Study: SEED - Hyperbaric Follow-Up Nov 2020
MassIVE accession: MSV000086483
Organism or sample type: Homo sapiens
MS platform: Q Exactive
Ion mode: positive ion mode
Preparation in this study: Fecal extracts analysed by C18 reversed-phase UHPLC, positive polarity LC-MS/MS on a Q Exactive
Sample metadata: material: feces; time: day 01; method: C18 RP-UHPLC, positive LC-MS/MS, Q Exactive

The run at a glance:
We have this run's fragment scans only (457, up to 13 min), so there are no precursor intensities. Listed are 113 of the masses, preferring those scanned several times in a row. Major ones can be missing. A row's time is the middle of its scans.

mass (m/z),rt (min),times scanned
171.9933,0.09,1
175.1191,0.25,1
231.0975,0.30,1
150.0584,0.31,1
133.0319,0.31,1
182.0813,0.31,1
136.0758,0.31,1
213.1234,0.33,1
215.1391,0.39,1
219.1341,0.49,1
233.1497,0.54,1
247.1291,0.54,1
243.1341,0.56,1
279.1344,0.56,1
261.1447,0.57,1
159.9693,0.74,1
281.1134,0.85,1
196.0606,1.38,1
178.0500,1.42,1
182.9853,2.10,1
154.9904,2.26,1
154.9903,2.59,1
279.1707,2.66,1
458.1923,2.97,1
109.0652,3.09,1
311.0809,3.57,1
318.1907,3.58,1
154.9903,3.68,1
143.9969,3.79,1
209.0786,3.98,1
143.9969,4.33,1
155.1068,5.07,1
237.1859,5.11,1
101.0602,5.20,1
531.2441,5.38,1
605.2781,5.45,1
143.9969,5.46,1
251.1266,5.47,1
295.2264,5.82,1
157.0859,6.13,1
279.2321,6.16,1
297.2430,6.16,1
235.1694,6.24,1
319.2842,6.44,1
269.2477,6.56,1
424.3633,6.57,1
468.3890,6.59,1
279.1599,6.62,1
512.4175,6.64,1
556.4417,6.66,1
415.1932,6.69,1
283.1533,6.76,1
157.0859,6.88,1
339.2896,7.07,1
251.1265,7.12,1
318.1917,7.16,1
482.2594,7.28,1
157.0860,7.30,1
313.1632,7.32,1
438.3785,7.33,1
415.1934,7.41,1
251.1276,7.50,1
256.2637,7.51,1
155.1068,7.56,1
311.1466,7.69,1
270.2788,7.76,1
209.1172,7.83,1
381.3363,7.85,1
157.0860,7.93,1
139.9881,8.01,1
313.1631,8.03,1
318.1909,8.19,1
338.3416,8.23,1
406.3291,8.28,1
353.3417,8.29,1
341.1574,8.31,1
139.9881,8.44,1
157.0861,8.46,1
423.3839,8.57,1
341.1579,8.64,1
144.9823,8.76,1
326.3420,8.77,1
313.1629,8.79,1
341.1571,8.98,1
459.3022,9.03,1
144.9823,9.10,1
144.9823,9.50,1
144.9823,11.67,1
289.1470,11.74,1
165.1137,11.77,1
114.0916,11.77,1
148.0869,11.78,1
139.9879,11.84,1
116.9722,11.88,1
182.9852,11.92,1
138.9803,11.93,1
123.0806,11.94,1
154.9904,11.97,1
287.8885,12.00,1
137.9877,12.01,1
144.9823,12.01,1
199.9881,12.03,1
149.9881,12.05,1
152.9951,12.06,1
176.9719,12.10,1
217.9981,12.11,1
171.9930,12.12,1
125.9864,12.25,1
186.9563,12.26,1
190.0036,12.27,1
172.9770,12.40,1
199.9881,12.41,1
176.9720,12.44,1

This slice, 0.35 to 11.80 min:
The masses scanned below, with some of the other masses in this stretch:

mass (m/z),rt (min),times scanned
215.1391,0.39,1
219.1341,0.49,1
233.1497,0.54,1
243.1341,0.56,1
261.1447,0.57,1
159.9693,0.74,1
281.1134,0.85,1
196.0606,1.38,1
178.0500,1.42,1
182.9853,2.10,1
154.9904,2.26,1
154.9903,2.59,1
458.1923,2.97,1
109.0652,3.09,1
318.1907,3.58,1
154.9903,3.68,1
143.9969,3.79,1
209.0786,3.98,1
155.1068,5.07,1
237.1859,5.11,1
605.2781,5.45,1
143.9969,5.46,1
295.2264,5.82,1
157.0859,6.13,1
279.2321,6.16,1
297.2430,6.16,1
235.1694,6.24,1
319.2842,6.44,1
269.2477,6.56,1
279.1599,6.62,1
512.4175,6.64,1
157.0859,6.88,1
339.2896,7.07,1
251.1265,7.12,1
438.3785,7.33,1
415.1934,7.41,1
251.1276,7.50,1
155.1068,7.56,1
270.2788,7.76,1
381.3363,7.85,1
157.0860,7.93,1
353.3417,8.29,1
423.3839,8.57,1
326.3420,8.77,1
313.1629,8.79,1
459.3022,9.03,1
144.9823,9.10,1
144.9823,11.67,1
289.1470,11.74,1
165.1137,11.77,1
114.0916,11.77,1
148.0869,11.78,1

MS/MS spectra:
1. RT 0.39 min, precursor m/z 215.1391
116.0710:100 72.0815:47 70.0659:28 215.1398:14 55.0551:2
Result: Level 2: Valylproline | C10H18N2O3 | [M+H]+ | CC(C)C(N)C(=O)N1CCCC1C(=O)O.
Annotated peaks: 55.0551: C4H7+; 70.0659: C4H8N+ pyrrolinium (proline/pyrrolidine immonium); 72.0815: C4H10N+ valine immonium; 116.0710: C5H10NO2+ from *N1CCCC1C(=O)O; 215.1398: C10H19N2O3+ precursor

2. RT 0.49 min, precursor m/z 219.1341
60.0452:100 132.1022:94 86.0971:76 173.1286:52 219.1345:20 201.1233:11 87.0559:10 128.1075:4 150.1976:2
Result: [M+H]+, C9H18N2O4, CC(C)CC(NC(=O)C(N)CO)C(=O)O, Serylleucine [level 2] A positional isomer or stereoisomer could give the same spectrum.
Annotated peaks: 60.0452: C2H6NO+; 86.0971: C5H12N+; 87.0559: C3H7N2O+; 128.1075: C7H14NO+ (C2H5NO3 lost); 132.1022: C6H14NO2+ (C3H5NO2 lost); 173.1286: C8H17N2O2+ (CH2O2 lost); 201.1233: C9H17N2O3+ (H2O lost); 219.1345: C9H19N2O4+ precursor

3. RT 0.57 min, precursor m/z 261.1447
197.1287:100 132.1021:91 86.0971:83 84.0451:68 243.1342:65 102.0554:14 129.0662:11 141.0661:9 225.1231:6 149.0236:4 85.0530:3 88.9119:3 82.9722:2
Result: C11H21N2O5+; most likely C11H20N2O5 as [M+H]+. No structure assigned.
Candidates for C11H20N2O5 [M+H]+, with the chance of each: Glu-Leu, CC(C)CC(NC(=O)C(N)CCC(=O)O)C(=O)O (50%); glutamylisoleucine, CCC(C)C(NC(=O)C(N)CCC(=O)O)C(=O)O (4%); something else (46%)
Annotated peaks: 84.0451: C4H6NO+; 86.0971: C5H12N+; 102.0554: C4H8NO2+; 129.0662: C5H9N2O2+; 132.1021: C6H14NO2+; 141.0661: C6H9N2O2+; 197.1287: C10H17N2O2+ (CH2O2 + H2O lost); 225.1231: C11H17N2O3+ (2 H2O lost); 243.1342: C11H19N2O4+ (H2O lost)

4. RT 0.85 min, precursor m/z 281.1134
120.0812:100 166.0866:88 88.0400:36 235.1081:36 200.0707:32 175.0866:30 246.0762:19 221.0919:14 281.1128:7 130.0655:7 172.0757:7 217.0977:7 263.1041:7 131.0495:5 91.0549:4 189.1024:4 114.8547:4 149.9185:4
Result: [M+H]+ of Asp-Phe (C13H16N2O5); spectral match. NC(CC(=O)O)C(O)=NC(Cc1ccccc1)C(=O)O Isomers are not excluded.
Annotated peaks: 88.0400: C3H6NO2+; 91.0549: C7H7+ benzyl/tropylium; 120.0812: C8H10N+ phenylalanine immonium; 130.0655: C9H8N+; 131.0495: C9H7O+; 166.0866: C9H12NO2+; 172.0757: C11H10NO+; 175.0866: C10H11N2O+; 200.0707: C12H10NO2+; 217.0977: C12H13N2O2+ (CH2O2 + H2O lost); 221.0919: C11H13N2O3+ from *C(N)C(O)=NC(Cc1ccccc1)C(=O)O; 235.1081: C12H15N2O3+ (CH2O2 lost); 246.0762: C13H12NO4+ (H2O + NH3 lost); 263.1041: C13H15N2O4+ (H2O lost); 281.1128: C13H17N2O5+ precursor

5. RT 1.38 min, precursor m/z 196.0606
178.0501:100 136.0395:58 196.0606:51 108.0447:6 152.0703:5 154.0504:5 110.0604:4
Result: C9H10NO4+; most likely C9H9NO4 as [M+H]+. No structure assigned.
Annotated peaks: 108.0447: C6H6NO+ (C3H4O3 lost); 136.0395: C7H6NO2+ (C2H4O2 lost); 152.0703: C8H10NO2+ (CO2 lost); 154.0504: C7H8NO3+ (C2H2O lost); 178.0501: C9H8NO3+ (H2O lost); 196.0606: C9H10NO4+ precursor

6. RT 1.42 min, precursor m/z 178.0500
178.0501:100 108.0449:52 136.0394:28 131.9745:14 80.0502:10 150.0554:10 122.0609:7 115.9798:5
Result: Elutes with scan 5, and together they fit one molecule, C9H9NO4, as [M+H]+ there and [M+H-H2O]+ here. Best structure, with high confidence: N-Acetyl Mesalazine, CC(=O)Nc1ccc(O)c(C(=O)O)c1 (C9H9NO4, [M+H-H2O]+). Class: Benzene and substituted derivatives.
Candidates for C9H9NO4 [M+H-H2O]+, with the chance of each: N-Acetyl Mesalazine, CC(=O)Nc1ccc(O)c(C(=O)O)c1 (90%); something else (10%)
Annotated peaks: 80.0502: C5H6N+ (C4H2O3 lost); 108.0449: C6H6NO+ (C3H2O2 lost); 122.0609: C7H8NO+ (C2O2 lost); 136.0394: C7H6NO2+ (C2H2O lost); 150.0554: C8H8NO2+ (CO lost); 178.0501: C9H8NO3+ precursor

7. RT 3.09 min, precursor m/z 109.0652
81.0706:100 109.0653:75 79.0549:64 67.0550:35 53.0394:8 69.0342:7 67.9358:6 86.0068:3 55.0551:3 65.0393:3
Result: Composition C7H9O+; not identified further.
Annotated peaks: 53.0394: C4H5+ (C3H4O lost); 67.0550: C5H7+ (C2H2O lost); 69.0342: C4H5O+ (C3H4 lost); 79.0549: C6H7+ (CH2O lost); 81.0706: C6H9+ (CO lost); 109.0653: C7H9O+ precursor

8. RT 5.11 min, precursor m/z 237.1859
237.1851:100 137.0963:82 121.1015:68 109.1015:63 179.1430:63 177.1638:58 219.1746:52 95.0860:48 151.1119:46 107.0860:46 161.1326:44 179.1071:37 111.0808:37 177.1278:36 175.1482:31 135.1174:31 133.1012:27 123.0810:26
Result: Composition C15H25O2+; not identified further.
Annotated peaks: 95.0860: C7H11+; 107.0860: C8H11+; 109.1015: C8H13+; 111.0808: C7H11O+; 121.1015: C9H13+; 133.1012: C10H13+; 135.1174: C10H15+; 137.0963: C9H13O+; 151.1119: C10H15O+ (C5H10O lost); 161.1326: C12H17+ (C3H8O2 lost); 175.1482: C13H19+ (C2H6O2 lost); 177.1278: C12H17O+ (C3H8O lost); 177.1638: C13H21+ (C2H4O2 lost); 179.1071: C11H15O2+ (C4H10 lost); 179.1430: C12H19O+ (C3H6O lost); 219.1746: C15H23O+ (H2O lost); 237.1851: C15H25O2+ precursor

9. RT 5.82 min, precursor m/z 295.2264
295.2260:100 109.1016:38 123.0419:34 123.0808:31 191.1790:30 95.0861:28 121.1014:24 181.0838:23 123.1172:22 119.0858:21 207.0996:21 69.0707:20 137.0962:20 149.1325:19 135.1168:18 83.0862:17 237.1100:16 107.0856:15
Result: Composition C18H31O3+; not identified further.
Annotated peaks: 69.0707: C5H9+; 83.0862: C6H11+; 95.0861: C7H11+; 107.0856: C8H11+; 109.1016: C8H13+; 119.0858: C9H11+; 121.1014: C9H13+; 123.1172: C9H15+; 135.1168: C10H15+; 137.0962: C9H13O+; 149.1325: C11H17+; 191.1790: C14H23+; 295.2260: C18H31O3+ precursor

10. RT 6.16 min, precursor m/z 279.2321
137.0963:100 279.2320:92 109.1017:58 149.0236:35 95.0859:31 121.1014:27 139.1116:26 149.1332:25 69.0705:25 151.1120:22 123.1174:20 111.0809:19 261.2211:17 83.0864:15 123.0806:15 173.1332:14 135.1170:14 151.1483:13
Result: Composition C18H31O2+; not identified further.
Annotated peaks: 69.0705: C5H9+; 83.0864: C6H11+; 95.0859: C7H11+; 109.1017: C8H13+; 111.0809: C7H11O+; 121.1014: C9H13+; 123.1174: C9H15+; 135.1170: C10H15+; 137.0963: C9H13O+; 139.1116: C9H15O+; 149.1332: C11H17+; 151.1120: C10H15O+; 151.1483: C11H19+; 261.2211: C18H29O+ (H2O lost); 279.2320: C18H31O2+ precursor

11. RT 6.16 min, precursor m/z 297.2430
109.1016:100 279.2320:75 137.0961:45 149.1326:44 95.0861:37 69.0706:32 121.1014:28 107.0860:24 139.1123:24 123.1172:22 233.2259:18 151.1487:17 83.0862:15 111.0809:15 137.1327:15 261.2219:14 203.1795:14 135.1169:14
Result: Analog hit: FA 18:1 | [M+H-H2O]+ | delta +31.9898 | +O2. That gives C18H33O3+. Treat the relationship as a lead only.
Annotated peaks: 69.0706: C5H9+; 83.0862: C6H11+; 95.0861: C7H11+; 107.0860: C8H11+; 109.1016: C8H13+; 111.0809: C7H11O+; 121.1014: C9H13+; 123.1172: C9H15+; 135.1169: C10H15+; 137.1327: C10H17+; 139.1123: C9H15O+; 149.1326: C11H17+; 151.1487: C11H19+; 279.2320: C18H31O2+ (H2O lost)

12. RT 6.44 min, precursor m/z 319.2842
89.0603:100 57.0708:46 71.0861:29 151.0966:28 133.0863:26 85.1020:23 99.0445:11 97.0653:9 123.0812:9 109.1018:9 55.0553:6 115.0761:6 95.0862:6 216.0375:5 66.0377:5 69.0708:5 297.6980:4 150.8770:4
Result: Triethylene Glycol Monododecyl Ether, C18H38O4, [M+H]+, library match (level 2). SMILES CCCCCCCCCCCCOCCOCCOCCO Chain isomers are possible.
Annotated peaks: 57.0708: C4H9+; 71.0861: C5H11+; 85.1020: C6H13+; 151.0966: C6H15O4+

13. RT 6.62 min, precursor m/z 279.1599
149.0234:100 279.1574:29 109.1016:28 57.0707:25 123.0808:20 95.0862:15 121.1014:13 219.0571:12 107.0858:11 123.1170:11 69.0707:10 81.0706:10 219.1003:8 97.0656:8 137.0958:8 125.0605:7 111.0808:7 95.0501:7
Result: C16H23O4+; most likely C16H22O4 as [M+H]+. No structure assigned. Class: Benzene and substituted derivatives.
Candidates for C16H22O4 [M+H]+, with the chance of each: Dibutyl phthalate, CCCCOC(=O)c1ccccc1C(=O)OCCCC (20%); Diisobutyl phthalate, CC(C)COC(=O)c1ccccc1C(=O)OCC(C)C (6%); Di-tert-butyl phthalate, CC(C)(C)OC(=O)c1ccccc1C(=O)OC(C)(C)C (4%); ditert-butyl benzene-1,4-dicarboxylate, CC(C)(C)OC(=O)c1ccc(C(=O)OC(C)(C)C)cc1 (4%); something else (66%)
Annotated peaks: 57.0707: C4H9+; 69.0707: C5H9+; 81.0706: C6H9+; 95.0501: C6H7O+; 95.0862: C7H11+; 97.0656: C6H9O+; 107.0858: C8H11+; 109.1016: C8H13+; 111.0808: C7H11O+; 121.1014: C9H13+; 123.1170: C9H15+; 125.0605: C7H9O2+; 137.0958: C9H13O+; 149.0234: C8H5O3+; 279.1574: C16H23O4+ precursor

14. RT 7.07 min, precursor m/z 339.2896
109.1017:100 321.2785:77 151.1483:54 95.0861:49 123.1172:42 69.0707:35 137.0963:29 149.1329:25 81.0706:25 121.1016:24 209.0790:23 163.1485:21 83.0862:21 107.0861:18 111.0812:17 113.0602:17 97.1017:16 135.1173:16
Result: Composition C21H39O3+; not identified further.
Annotated peaks: 69.0707: C5H9+; 81.0706: C6H9+; 83.0862: C6H11+; 95.0861: C7H11+; 97.1017: C7H13+; 107.0861: C8H11+; 109.1017: C8H13+; 111.0812: C7H11O+; 113.0602: C6H9O2+; 121.1016: C9H13+; 123.1172: C9H15+; 135.1173: C10H15+; 137.0963: C9H13O+; 149.1329: C11H17+; 151.1483: C11H19+; 163.1485: C12H19+

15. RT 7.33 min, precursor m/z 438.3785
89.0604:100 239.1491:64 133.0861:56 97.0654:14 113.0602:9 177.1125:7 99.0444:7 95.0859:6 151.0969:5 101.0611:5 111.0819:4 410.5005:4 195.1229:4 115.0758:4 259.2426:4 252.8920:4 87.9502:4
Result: C23H52NO6+; most likely C23H48O6 as [M+NH4]+. No structure assigned. Class: Organooxygen compounds.
Candidates for C23H48O6 [M+NH4]+, with the chance of each: 2-[2-[2-[2-(2-tridecoxyethoxy)ethoxy]ethoxy]ethoxy]ethanol, CCCCCCCCCCCCCOCCOCCOCCOCCOCCO (22%); CCCCCCCCCCCC(C)OCCOCCOCCOCCOCCO (in silico) (5%); something else (73%)
Annotated peaks: 95.0859: C7H11+; 97.0654: C6H9O+; 99.0444: C5H7O2+; 113.0602: C6H9O2+; 115.0758: C6H11O2+; 151.0969: C6H15O4+; 195.1229: C8H19O5+; 239.1491: C10H23O6+

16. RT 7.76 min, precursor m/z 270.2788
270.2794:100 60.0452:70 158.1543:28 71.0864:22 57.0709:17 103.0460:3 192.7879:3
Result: C17H36NO+; most likely C17H35NO as [M+H]+. No structure assigned.
Candidates for C17H35NO [M+H]+, with the chance of each: N-pentadecylacetamide, CCCCCCCCCCCCCCCNC(C)=O (8%); Capsi-amide, CC(=O)NCCCCCCCCCCCCC(C)C (4%); something else (88%)
Annotated peaks: 57.0709: C4H9+; 60.0452: C2H6NO+; 71.0864: C5H11+; 158.1543: C9H20NO+; 270.2794: C17H36NO+ precursor

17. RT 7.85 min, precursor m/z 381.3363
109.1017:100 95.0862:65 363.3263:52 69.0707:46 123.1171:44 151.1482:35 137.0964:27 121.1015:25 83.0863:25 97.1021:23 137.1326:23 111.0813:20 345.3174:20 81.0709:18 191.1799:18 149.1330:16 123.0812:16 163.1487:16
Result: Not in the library, but it fragments like FA 22:1 offset by +42.0106 = +C2H2O. Likely C24H44O3, observed as [M+H]+. The link is tentative.
Annotated peaks: 69.0707: C5H9+; 81.0709: C6H9+; 83.0863: C6H11+; 95.0862: C7H11+; 97.1021: C7H13+; 109.1017: C8H13+; 111.0813: C7H11O+; 121.1015: C9H13+; 123.1171: C9H15+; 137.0964: C9H13O+; 137.1326: C10H17+; 149.1330: C11H17+; 151.1482: C11H19+; 163.1487: C12H19+; 191.1799: C14H23+; 363.3263: C24H43O2+ (H2O lost)

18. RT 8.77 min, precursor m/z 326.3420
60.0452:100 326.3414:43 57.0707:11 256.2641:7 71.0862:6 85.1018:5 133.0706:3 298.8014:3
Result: C21H44NO+; most likely C21H43NO as [M+H]+. No structure assigned.
Annotated peaks: 57.0707: C4H9+; 60.0452: C2H6NO+; 71.0862: C5H11+; 85.1018: C6H13+; 256.2641: C16H34NO+ (C5H10 lost); 326.3414: C21H44NO+ precursor

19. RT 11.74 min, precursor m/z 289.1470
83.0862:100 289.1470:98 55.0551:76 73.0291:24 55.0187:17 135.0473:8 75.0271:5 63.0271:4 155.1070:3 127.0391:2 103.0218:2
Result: C14H25O4S+; most likely C14H25O4S as [M]+. No structure assigned.
Candidates for C14H25O4S [M]+, with the chance of each: C=CC(=O)OCCCCCCOC(=O)CC[S+](C)C (in silico) (21%); something else (79%)
Annotated peaks: 55.0187: C3H3O+; 55.0551: C4H7+; 73.0291: C3H5O2+; 75.0271: C3H7S+; 83.0862: C6H11+; 135.0473: C5H11O2S+; 289.1470: C14H25O4S+ precursor

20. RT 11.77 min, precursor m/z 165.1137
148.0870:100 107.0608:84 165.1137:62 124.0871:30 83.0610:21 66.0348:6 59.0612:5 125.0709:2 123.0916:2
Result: Composition C8H13N4+; not identified further.
Annotated peaks: 59.0612: C2H7N2+; 66.0348: C4H4N+ (C4H9N3 lost); 83.0610: C4H7N2+ (C4H6N2 lost); 107.0608: C6H7N2+ (C2H6N2 lost); 124.0871: C6H10N3+ (C2H3N lost); 148.0870: C8H10N3+ (NH3 lost); 165.1137: C8H13N4+ precursor

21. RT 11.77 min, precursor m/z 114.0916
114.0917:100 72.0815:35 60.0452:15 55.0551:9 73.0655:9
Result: Composition C6H12NO+; not identified further.
Candidates for C6H11NO [M+H]+, with the chance of each: 2,4,4-Trimethyl-2-oxazoline, CC1=NC(C)(C)CO1 (26%); something else (74%)
Annotated peaks: 55.0551: C4H7+ (C2H5NO lost); 60.0452: C2H6NO+ (C4H6 lost); 72.0815: C4H10N+ (C2H2O lost); 73.0655: C4H9O+ (C2H3N lost); 114.0917: C6H12NO+ precursor

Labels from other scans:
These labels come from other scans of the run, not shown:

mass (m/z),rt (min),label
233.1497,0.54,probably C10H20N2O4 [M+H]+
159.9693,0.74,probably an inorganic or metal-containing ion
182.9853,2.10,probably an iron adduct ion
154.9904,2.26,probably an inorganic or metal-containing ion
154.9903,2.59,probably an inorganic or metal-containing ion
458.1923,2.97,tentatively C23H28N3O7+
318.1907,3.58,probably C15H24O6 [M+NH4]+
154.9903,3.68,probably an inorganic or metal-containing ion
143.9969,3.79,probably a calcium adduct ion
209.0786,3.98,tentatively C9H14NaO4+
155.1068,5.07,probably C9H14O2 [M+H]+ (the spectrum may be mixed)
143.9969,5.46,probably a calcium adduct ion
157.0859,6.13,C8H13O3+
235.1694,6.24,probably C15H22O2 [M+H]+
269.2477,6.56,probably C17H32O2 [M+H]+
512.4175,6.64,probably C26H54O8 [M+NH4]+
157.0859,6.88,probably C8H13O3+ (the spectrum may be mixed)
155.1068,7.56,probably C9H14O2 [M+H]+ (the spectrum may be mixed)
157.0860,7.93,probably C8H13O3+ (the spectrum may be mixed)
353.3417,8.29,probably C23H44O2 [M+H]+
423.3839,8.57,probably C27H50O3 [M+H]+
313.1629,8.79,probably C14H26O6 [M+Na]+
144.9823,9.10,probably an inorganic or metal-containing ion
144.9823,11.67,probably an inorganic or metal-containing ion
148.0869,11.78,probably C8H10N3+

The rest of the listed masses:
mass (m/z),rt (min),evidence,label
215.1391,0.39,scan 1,"putatively Valylproline, C10H18N2O3 [M+H]+"
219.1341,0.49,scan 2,"putatively Serylleucine or an isomer, C9H18N2O4 [M+H]+"
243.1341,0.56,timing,probably [M+H-H2O]+ of the molecule that gives 261.1447 (C11H20N2O5)
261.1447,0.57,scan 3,probably C11H20N2O5 [M+H]+
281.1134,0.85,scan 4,"putatively Asp-Phe, C13H16N2O5 [M+H]+"
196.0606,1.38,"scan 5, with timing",probably [M+H]+ of the molecule that gives 178.0500 (N-Acetyl Mesalazine)
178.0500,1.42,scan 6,"N-Acetyl Mesalazine, C9H9NO4 [M+H-H2O]+"
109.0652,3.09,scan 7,C7H9O+
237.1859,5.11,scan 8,C15H25O2+
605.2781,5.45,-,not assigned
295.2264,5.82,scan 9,C18H31O3+
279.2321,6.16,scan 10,C18H31O2+
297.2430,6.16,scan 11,C18H33O3+
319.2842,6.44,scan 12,"putatively Triethylene Glycol Monododecyl Ether or an isomer, C18H38O4 [M+H]+, usually a lab contaminant"
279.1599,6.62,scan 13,probably C16H22O4 [M+H]+
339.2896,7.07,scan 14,C21H39O3+
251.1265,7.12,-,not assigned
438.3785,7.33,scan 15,probably C23H48O6 [M+NH4]+
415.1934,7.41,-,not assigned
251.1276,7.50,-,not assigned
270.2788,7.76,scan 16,probably C17H35NO [M+H]+
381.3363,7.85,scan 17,probably C24H44O3 [M+H]+
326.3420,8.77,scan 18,probably C21H43NO [M+H]+
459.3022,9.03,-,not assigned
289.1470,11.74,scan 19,probably C14H25O4S [M]+
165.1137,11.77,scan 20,C8H13N4+
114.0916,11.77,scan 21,C6H12NO+

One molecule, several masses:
- At 0.57 min, 2 masses probably come from one molecule, C11H20N2O5: 261.1447 [M+H]+ and 243.1341 [M+H-H2O]+.
- At 1.42 min, 2 masses probably come from one molecule, N-Acetyl Mesalazine (C9H9NO4): 178.0500 [M+H-H2O]+ and 196.0606 [M+H]+.